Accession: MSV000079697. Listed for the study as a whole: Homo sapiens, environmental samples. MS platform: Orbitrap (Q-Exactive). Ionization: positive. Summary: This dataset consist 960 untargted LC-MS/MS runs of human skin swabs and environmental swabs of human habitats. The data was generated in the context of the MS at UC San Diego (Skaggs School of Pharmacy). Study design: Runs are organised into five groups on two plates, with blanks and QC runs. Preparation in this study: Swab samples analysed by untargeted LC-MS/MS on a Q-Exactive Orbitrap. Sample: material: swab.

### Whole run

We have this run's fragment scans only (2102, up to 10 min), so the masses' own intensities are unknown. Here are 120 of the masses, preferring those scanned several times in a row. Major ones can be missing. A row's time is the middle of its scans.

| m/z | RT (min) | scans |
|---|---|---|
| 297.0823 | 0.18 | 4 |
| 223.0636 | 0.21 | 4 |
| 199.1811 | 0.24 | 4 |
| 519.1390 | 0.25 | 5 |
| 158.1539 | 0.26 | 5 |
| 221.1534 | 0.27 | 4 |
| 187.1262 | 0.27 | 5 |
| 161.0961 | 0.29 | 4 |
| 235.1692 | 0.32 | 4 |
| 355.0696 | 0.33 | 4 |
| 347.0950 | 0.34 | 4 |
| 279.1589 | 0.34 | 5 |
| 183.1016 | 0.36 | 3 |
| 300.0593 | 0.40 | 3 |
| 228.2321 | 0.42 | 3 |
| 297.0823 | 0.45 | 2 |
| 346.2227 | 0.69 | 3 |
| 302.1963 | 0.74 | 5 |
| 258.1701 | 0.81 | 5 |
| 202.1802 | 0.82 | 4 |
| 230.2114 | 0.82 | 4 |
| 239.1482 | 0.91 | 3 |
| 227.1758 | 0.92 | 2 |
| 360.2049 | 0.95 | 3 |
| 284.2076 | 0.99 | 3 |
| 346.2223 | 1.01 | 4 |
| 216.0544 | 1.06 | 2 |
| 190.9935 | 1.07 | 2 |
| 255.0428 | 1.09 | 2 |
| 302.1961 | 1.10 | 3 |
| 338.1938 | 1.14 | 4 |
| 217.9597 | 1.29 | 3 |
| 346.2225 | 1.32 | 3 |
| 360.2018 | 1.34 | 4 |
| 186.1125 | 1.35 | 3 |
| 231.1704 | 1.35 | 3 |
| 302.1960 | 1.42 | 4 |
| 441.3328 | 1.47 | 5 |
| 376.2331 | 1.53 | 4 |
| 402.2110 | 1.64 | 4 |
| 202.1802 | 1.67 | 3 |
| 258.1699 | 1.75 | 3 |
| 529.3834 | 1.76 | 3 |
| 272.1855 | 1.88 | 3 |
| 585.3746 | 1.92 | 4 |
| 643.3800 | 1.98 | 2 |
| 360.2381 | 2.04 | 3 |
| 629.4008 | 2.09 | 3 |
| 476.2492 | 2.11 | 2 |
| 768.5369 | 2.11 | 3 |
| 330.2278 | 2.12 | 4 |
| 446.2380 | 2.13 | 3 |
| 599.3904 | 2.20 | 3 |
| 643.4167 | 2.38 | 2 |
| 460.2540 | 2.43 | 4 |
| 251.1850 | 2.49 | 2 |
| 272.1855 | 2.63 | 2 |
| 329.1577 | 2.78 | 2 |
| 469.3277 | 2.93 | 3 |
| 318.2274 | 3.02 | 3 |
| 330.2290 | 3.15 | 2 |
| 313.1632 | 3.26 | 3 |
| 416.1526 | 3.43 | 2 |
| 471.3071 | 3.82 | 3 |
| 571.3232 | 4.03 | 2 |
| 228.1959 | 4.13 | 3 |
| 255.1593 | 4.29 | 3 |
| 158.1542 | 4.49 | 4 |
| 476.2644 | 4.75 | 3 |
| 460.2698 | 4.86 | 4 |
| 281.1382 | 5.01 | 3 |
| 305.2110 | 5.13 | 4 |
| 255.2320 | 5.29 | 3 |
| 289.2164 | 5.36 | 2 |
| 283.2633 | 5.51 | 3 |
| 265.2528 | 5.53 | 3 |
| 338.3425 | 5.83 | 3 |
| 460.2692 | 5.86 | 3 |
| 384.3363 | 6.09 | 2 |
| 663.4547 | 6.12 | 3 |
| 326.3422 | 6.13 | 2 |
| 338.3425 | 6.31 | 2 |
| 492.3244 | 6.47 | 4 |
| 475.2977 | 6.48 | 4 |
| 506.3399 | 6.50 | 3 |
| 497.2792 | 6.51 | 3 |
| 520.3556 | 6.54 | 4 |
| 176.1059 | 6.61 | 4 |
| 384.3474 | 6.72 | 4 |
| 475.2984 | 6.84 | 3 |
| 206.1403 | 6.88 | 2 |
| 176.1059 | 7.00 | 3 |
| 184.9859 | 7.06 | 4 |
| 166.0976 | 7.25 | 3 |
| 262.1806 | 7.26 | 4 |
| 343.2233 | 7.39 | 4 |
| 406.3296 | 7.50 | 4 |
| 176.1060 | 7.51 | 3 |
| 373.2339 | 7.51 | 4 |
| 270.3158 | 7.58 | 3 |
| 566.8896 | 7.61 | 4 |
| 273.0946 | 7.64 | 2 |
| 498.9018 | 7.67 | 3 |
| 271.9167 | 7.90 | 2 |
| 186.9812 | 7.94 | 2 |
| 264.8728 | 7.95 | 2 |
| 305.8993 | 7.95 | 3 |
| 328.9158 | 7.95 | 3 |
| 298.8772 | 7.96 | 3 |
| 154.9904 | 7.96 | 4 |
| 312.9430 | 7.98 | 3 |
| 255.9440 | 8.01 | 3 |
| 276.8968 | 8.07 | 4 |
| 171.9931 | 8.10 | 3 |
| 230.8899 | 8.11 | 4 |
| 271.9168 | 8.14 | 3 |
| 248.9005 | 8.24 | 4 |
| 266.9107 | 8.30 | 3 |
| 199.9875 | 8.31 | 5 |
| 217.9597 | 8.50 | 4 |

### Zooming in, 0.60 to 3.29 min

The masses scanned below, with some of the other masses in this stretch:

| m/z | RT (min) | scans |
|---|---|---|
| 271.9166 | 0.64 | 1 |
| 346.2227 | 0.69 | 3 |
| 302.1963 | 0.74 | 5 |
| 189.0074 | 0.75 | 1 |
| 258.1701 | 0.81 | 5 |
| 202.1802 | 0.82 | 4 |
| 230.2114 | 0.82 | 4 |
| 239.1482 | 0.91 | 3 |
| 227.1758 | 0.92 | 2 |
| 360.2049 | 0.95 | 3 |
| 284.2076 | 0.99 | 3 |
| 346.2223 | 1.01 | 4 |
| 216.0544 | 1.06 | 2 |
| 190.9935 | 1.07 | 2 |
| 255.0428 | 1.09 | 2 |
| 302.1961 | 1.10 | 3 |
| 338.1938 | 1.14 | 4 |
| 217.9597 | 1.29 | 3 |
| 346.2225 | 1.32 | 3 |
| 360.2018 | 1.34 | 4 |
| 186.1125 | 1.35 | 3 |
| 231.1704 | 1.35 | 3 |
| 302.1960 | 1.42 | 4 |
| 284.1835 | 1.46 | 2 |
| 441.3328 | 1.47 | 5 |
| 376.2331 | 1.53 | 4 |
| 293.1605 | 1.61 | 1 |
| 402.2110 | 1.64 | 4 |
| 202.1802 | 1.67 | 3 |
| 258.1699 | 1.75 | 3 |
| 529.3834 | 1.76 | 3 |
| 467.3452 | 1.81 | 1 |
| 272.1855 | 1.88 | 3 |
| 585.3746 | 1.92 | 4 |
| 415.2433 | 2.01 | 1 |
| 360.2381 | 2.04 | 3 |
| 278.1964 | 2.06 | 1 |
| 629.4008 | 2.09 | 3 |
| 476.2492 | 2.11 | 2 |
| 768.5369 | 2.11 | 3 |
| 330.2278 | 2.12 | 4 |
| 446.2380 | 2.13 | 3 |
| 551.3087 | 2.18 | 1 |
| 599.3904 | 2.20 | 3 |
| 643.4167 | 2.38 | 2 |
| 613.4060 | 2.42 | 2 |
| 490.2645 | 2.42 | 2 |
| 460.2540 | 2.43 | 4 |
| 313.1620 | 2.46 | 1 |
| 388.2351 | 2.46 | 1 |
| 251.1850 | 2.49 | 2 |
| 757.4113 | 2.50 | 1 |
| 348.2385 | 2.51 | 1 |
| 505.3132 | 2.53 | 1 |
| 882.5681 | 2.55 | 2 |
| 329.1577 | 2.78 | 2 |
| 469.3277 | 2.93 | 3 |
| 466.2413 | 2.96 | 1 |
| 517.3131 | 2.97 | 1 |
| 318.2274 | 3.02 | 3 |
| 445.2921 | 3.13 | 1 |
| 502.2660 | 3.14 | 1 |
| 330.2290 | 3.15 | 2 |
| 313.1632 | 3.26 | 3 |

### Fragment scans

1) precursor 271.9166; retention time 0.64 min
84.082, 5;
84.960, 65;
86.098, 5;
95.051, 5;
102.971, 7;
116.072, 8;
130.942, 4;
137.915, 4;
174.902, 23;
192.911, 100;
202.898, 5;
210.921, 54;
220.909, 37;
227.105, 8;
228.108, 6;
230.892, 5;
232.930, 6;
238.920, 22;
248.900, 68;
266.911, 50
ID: Likely inorganic or metal-containing ion. Estimated probability 0.80.

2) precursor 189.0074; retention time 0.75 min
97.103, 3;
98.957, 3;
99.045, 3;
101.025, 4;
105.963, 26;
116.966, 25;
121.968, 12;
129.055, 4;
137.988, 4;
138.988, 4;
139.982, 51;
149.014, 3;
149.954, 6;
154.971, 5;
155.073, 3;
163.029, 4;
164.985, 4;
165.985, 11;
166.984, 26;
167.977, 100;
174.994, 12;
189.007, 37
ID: Likely inorganic or metal-containing ion. Estimated probability 0.80.

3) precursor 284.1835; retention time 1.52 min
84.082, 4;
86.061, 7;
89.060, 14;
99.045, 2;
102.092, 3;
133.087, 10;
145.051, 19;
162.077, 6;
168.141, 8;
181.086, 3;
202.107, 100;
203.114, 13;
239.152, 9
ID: Best ion formula, uncertain: C13H27NNaO4+. Another ion of the same compound would help confirm this.

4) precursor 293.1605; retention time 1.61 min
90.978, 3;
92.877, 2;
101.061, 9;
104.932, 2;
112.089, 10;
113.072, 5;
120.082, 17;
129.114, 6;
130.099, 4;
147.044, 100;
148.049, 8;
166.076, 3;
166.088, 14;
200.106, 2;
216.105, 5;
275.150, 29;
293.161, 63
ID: Ion C14H21N4O3+, likely [M+H]+ of C14H20N4O3; structure open. Estimated probability 0.78.
Chance of each structure for C14H20N4O3 [M+H]+:
- N=C(N)NCC(O)CCNC(=O)C=Cc1ccc(O)cc1 0.44
- NC(N)=NCCC(O)CNC(=O)C=Cc1ccc(O)cc1 0.09
- not listed 0.47
Peak formulas, by exact mass:
- 293.161: C14H21N4O3+ precursor
- 275.150: C14H19N4O2+
- 147.044: C9H7O2+
- 129.114: C5H13N4+
- 113.072: C5H9N2O+

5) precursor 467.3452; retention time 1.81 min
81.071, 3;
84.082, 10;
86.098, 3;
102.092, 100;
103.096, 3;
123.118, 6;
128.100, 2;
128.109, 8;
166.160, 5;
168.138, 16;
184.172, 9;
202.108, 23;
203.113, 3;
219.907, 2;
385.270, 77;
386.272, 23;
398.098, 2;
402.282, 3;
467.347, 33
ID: Fragments with one fitting formula: 102.092 C5H12NO+.

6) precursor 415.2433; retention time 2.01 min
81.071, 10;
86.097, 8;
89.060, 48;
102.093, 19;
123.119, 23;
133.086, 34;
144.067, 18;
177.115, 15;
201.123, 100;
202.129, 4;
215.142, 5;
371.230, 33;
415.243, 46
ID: Fragments with one fitting formula: 89.060 C4H9O2+, 86.097 C5H12N+. Formula candidates: C20H35N2O7+ 0.09.

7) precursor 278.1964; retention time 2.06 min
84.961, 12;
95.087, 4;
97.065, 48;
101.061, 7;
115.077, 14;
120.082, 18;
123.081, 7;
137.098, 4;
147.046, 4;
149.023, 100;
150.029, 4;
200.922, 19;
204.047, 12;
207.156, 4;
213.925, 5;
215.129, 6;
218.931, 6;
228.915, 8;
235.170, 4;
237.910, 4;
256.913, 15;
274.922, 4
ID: Best ion formula, uncertain: C13H28NO5+. Another ion of the same compound would help confirm this.

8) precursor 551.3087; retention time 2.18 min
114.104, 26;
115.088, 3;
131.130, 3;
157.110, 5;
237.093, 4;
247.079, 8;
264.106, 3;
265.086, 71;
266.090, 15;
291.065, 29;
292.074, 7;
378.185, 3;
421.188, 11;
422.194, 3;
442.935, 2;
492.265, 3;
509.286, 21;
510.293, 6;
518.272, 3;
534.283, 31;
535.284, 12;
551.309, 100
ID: [M+H]+ of C28H38N8O4; best candidate, uncertain: Hordatine A, NC(N)=NCCCCNC(=O)C=Cc1ccc2c(c1)C(C(=O)NCCCCN=C(N)N)C(c1ccc(O)cc1)O2. Estimated probability 0.66.
Chance of each structure for C28H38N8O4 [M+H]+:
- Hordatine A, NC(N)=NCCCCNC(=O)C=Cc1ccc2c(c1)C(C(=O)NCCCCN=C(N)N)C(c1ccc(O)cc1)O2 0.66
- NNC=NCCCCNC(=O)C=Cc1ccc2c(c1)C(C(=O)NCCCCN=CNN)C(c1ccc(O)cc1)O2 0.04
- not listed 0.30
Peak formulas, by exact mass:
- 551.309: C28H39N8O4+ precursor
- 534.283: C28H36N7O4+
- 421.188: C23H25N4O4+
- 292.074: C16H10N3O3+
- 157.110: C6H13N4O+
- 131.130: C5H15N4+

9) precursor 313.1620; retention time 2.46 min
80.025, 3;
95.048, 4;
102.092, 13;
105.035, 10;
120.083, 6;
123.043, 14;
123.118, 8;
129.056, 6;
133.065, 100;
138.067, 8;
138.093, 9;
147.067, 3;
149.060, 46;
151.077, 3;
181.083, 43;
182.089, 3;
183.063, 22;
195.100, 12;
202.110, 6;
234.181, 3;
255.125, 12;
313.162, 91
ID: Fragments with one fitting formula: 129.056 C6H9O3+, 102.092 C5H12NO+.

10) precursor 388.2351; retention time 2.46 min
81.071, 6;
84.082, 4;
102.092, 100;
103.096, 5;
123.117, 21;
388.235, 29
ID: Fragments with one fitting formula: 102.092 C5H12NO+. Formula candidates: C19H34NO7+ 0.26.

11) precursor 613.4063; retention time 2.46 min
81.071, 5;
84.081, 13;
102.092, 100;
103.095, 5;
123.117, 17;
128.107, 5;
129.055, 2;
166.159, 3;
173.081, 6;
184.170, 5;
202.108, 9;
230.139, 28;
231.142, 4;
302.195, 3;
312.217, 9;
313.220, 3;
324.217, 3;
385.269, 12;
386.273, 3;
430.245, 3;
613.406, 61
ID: Ion C32H57N2O9+, likely [M+H]+ of C32H56N2O9; structure open. Estimated probability 0.75.
Chance of each structure for C32H56N2O9 [M+H]+:
- CCOC(=O)CCC(=O)OCCN1C(C)(C)CC(OC(=O)CCC(=O)OC2CC(C)(C)N(CCO)C(C)(C)C2)CC1(C)C (in silico) 0.16
- not listed 0.84
Peak formulas, by exact mass:
- 613.406: C32H57N2O9+ precursor
- 385.269: C20H37N2O5+
- 312.217: C17H30NO4+
- 230.139: C11H20NO4+
- 202.108: C9H16NO4+
- 184.170: C11H22NO+
- 173.081: C8H13O4+
- 128.107: C7H14NO+
- 102.092: C5H12NO+
- 84.081: C5H10N+
- 81.071: C6H9+

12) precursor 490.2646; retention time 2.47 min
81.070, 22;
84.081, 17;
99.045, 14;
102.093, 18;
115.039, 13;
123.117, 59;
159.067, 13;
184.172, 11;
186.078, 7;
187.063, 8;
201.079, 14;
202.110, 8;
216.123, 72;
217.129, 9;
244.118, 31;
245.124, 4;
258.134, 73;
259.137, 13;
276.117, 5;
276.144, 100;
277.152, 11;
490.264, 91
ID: Best ion formula, uncertain: C23H40NO10+. A better scan would help confirm this. Estimated probability 0.80.
Peak formulas, by exact mass:
- 490.264: C23H40NO10+ precursor
- 276.144: C12H22NO6+
- 258.134: C12H20NO5+
- 244.118: C11H18NO5+
- 216.123: C10H18NO4+
- 201.079: C12H11NO2+•
- 115.039: C5H7O3+
- 99.045: C5H7O2+
- 84.081: C5H10N+
- 81.070: C6H9+

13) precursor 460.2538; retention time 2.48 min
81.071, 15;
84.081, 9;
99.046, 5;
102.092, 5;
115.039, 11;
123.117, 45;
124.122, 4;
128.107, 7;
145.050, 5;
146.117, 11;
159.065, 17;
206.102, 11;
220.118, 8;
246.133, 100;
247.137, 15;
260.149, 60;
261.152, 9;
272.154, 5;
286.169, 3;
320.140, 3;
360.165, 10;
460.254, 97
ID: Ion C22H38NO9+, likely [M+H]+ of C22H37NO9; structure open. A better scan would help confirm this. Estimated probability 0.72.
Chance of each structure for C22H37NO9 [M+H]+:
- COC(=O)CCC(=O)OCCOC(=O)CCC(=O)OCCN1C(C)(C)CC(O)CC1(C)C (in silico) 0.13
- not listed 0.87
Peak formulas, by exact mass:
- 460.254: C22H38NO9+ precursor
- 360.165: C16H26NO8+
- 260.149: C12H22NO5+
- 246.133: C11H20NO5+
- 220.118: C9H18NO5+
- 206.102: C8H16NO5+
- 159.065: C7H11O4+
- 146.117: C7H16NO2+
- 145.050: C6H9O4+
- 128.107: C7H14NO+
- 115.039: C5H7O3+
- 102.092: C5H12NO+
- 84.081: C5H10N+
- 81.071: C6H9+

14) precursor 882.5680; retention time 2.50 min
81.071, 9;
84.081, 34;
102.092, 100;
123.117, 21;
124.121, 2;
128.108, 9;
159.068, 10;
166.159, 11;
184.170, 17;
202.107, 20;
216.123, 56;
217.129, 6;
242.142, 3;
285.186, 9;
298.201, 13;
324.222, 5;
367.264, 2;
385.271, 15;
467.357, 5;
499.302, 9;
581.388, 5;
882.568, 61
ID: Fragments with one fitting formula: 166.159 C11H20N+, 128.108 C7H14NO+, 102.092 C5H12NO+, 84.081 C5H10N+, 81.071 C6H9+.

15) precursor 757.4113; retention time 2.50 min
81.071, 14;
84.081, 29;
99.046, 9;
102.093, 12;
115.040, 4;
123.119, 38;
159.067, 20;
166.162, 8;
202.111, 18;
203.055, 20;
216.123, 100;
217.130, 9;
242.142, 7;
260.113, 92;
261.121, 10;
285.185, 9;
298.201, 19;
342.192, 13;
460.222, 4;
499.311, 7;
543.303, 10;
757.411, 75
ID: Fragments with one fitting formula: 84.081 C5H10N+, 81.071 C6H9+.

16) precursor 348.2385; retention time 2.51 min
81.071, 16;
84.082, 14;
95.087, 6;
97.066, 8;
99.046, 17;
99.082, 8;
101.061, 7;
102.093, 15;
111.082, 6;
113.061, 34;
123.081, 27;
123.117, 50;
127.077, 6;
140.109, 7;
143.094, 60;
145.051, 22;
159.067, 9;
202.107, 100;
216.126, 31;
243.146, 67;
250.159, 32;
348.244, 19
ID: Ion C17H34NO6+, likely [M+H]+ of C17H33NO6; structure open. A better scan would help confirm this. Estimated probability 0.91.
Peak formulas, by exact mass:
- 202.107: C9H16NO4+
- 159.067: C7H11O4+
- 127.077: C7H11O2+
- 123.081: C8H11O+
- 111.082: C7H11O+
- 102.093: C5H12NO+
- 101.061: C5H9O2+
- 99.082: C6H11O+
- 97.066: C6H9O+
- 84.082: C5H10N+

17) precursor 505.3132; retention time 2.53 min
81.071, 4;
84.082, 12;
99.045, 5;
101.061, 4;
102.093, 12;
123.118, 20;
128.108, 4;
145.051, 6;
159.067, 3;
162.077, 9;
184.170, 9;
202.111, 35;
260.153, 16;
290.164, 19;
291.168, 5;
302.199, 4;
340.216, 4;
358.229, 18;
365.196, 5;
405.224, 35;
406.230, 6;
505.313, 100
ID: Fragments with one fitting formula: 128.108 C7H14NO+, 101.061 C5H9O2+.

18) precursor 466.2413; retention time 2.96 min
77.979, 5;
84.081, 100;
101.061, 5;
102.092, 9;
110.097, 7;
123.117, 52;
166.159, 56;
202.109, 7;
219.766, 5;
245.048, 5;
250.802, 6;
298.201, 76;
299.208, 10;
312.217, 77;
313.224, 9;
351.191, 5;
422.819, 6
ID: Fragments with one fitting formula: 166.159 C11H20N+, 110.097 C7H12N+, 102.092 C5H12NO+, 84.081 C5H10N+. Formula candidates: C22H37NNaO8+ 0.19.

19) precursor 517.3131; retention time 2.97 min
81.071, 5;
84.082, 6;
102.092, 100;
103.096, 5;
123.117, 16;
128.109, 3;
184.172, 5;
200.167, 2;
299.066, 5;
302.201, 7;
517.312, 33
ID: Fragments with one fitting formula: 102.092 C5H12NO+.

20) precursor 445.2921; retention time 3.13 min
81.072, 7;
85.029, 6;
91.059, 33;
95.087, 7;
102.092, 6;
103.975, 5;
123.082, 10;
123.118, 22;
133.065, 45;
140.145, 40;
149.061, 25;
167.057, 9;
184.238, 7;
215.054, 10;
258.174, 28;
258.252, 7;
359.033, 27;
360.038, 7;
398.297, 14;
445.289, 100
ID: Fragments with one fitting formula: 123.082 C8H11O+, 102.092 C5H12NO+, 85.029 C4H5O2+.

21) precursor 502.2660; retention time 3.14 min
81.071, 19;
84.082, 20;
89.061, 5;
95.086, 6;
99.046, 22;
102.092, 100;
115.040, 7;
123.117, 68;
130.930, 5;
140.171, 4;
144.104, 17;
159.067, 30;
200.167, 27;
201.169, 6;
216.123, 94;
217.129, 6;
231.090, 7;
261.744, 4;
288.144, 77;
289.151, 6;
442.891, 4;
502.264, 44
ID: Fragments with one fitting formula: 102.092 C5H12NO+, 95.086 C7H11+.

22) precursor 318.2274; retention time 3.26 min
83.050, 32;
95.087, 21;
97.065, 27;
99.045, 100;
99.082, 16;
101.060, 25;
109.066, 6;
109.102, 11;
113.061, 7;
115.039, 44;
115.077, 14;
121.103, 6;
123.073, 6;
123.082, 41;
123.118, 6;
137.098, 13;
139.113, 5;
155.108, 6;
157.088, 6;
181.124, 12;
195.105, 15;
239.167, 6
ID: Ion formula C16H32NO5+; adduct and structure open. A better scan would help confirm this. Estimated probability 0.96.
Peak formulas, by exact mass:
- 155.108: C9H15O2+
- 139.113: C9H15O+
- 115.039: C5H7O3+
- 113.061: C6H9O2+
- 109.102: C8H13+
- 109.066: C7H9O+
- 101.060: C5H9O2+
- 99.045: C5H7O2+
- 97.065: C6H9O+
- 83.050: C5H7O+

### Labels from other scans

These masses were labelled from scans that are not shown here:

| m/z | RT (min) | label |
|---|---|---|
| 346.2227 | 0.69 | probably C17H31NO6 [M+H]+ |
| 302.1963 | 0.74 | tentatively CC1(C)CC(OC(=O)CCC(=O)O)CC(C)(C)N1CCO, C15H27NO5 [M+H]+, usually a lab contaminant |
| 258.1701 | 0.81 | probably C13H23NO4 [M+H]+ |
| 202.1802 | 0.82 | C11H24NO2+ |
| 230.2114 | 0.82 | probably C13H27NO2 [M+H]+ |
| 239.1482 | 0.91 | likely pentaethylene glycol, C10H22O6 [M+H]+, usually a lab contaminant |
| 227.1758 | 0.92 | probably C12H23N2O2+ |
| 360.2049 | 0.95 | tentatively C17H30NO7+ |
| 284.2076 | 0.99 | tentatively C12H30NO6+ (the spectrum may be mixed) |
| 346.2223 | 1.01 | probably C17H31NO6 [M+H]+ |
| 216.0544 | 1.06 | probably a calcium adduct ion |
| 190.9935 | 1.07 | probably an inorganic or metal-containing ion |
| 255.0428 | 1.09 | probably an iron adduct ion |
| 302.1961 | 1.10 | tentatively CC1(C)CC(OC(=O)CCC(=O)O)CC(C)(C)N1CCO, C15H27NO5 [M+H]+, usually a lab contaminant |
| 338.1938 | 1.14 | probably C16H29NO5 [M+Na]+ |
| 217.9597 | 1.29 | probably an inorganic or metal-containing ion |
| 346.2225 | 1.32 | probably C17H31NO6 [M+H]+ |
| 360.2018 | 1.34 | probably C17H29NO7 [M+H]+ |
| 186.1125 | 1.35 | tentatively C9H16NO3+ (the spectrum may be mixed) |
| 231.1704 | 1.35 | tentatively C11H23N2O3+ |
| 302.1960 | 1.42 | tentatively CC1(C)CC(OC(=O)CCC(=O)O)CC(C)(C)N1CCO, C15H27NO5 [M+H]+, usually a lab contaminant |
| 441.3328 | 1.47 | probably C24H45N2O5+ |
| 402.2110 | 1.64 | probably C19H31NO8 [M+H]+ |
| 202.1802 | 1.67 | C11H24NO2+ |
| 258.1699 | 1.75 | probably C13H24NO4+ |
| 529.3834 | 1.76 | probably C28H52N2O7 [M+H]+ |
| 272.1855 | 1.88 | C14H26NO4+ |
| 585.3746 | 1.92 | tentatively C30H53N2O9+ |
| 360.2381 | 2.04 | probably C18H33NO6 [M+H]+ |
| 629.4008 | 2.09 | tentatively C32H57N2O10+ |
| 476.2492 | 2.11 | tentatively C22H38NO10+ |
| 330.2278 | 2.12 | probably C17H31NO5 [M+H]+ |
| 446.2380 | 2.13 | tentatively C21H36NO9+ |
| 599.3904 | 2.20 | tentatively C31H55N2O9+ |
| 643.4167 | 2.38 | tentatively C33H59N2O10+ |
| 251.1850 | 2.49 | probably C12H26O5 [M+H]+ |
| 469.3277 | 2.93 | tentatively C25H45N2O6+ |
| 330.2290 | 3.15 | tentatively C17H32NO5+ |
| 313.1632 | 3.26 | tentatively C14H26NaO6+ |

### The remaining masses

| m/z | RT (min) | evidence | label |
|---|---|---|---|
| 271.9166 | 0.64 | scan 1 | probably an inorganic or metal-containing ion |
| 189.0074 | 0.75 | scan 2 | probably an inorganic or metal-containing ion |
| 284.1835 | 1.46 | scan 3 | tentatively C13H27NNaO4+ |
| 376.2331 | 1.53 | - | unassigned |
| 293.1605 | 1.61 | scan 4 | probably C14H20N4O3 [M+H]+ |
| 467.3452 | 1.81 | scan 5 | unassigned |
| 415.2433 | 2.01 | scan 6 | unassigned |
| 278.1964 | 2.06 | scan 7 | tentatively C13H28NO5+ |
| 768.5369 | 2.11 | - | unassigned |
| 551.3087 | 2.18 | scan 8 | tentatively Hordatine A, C28H38N8O4 [M+H]+ |
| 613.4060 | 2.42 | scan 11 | probably C32H56N2O9 [M+H]+ |
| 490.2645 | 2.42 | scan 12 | tentatively C23H40NO10+ |
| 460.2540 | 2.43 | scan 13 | probably C22H37NO9 [M+H]+ |
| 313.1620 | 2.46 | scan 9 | unassigned |
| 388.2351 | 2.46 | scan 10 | unassigned |
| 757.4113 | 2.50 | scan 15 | unassigned |
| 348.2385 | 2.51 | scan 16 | probably C17H33NO6 [M+H]+ |
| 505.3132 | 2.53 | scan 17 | unassigned |
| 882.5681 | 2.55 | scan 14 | unassigned |
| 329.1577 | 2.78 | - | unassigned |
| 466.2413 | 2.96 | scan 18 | unassigned |
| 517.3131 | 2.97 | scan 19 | unassigned |
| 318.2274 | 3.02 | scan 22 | probably C16H32NO5+ |
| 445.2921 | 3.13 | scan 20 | unassigned |
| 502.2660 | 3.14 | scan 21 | unassigned |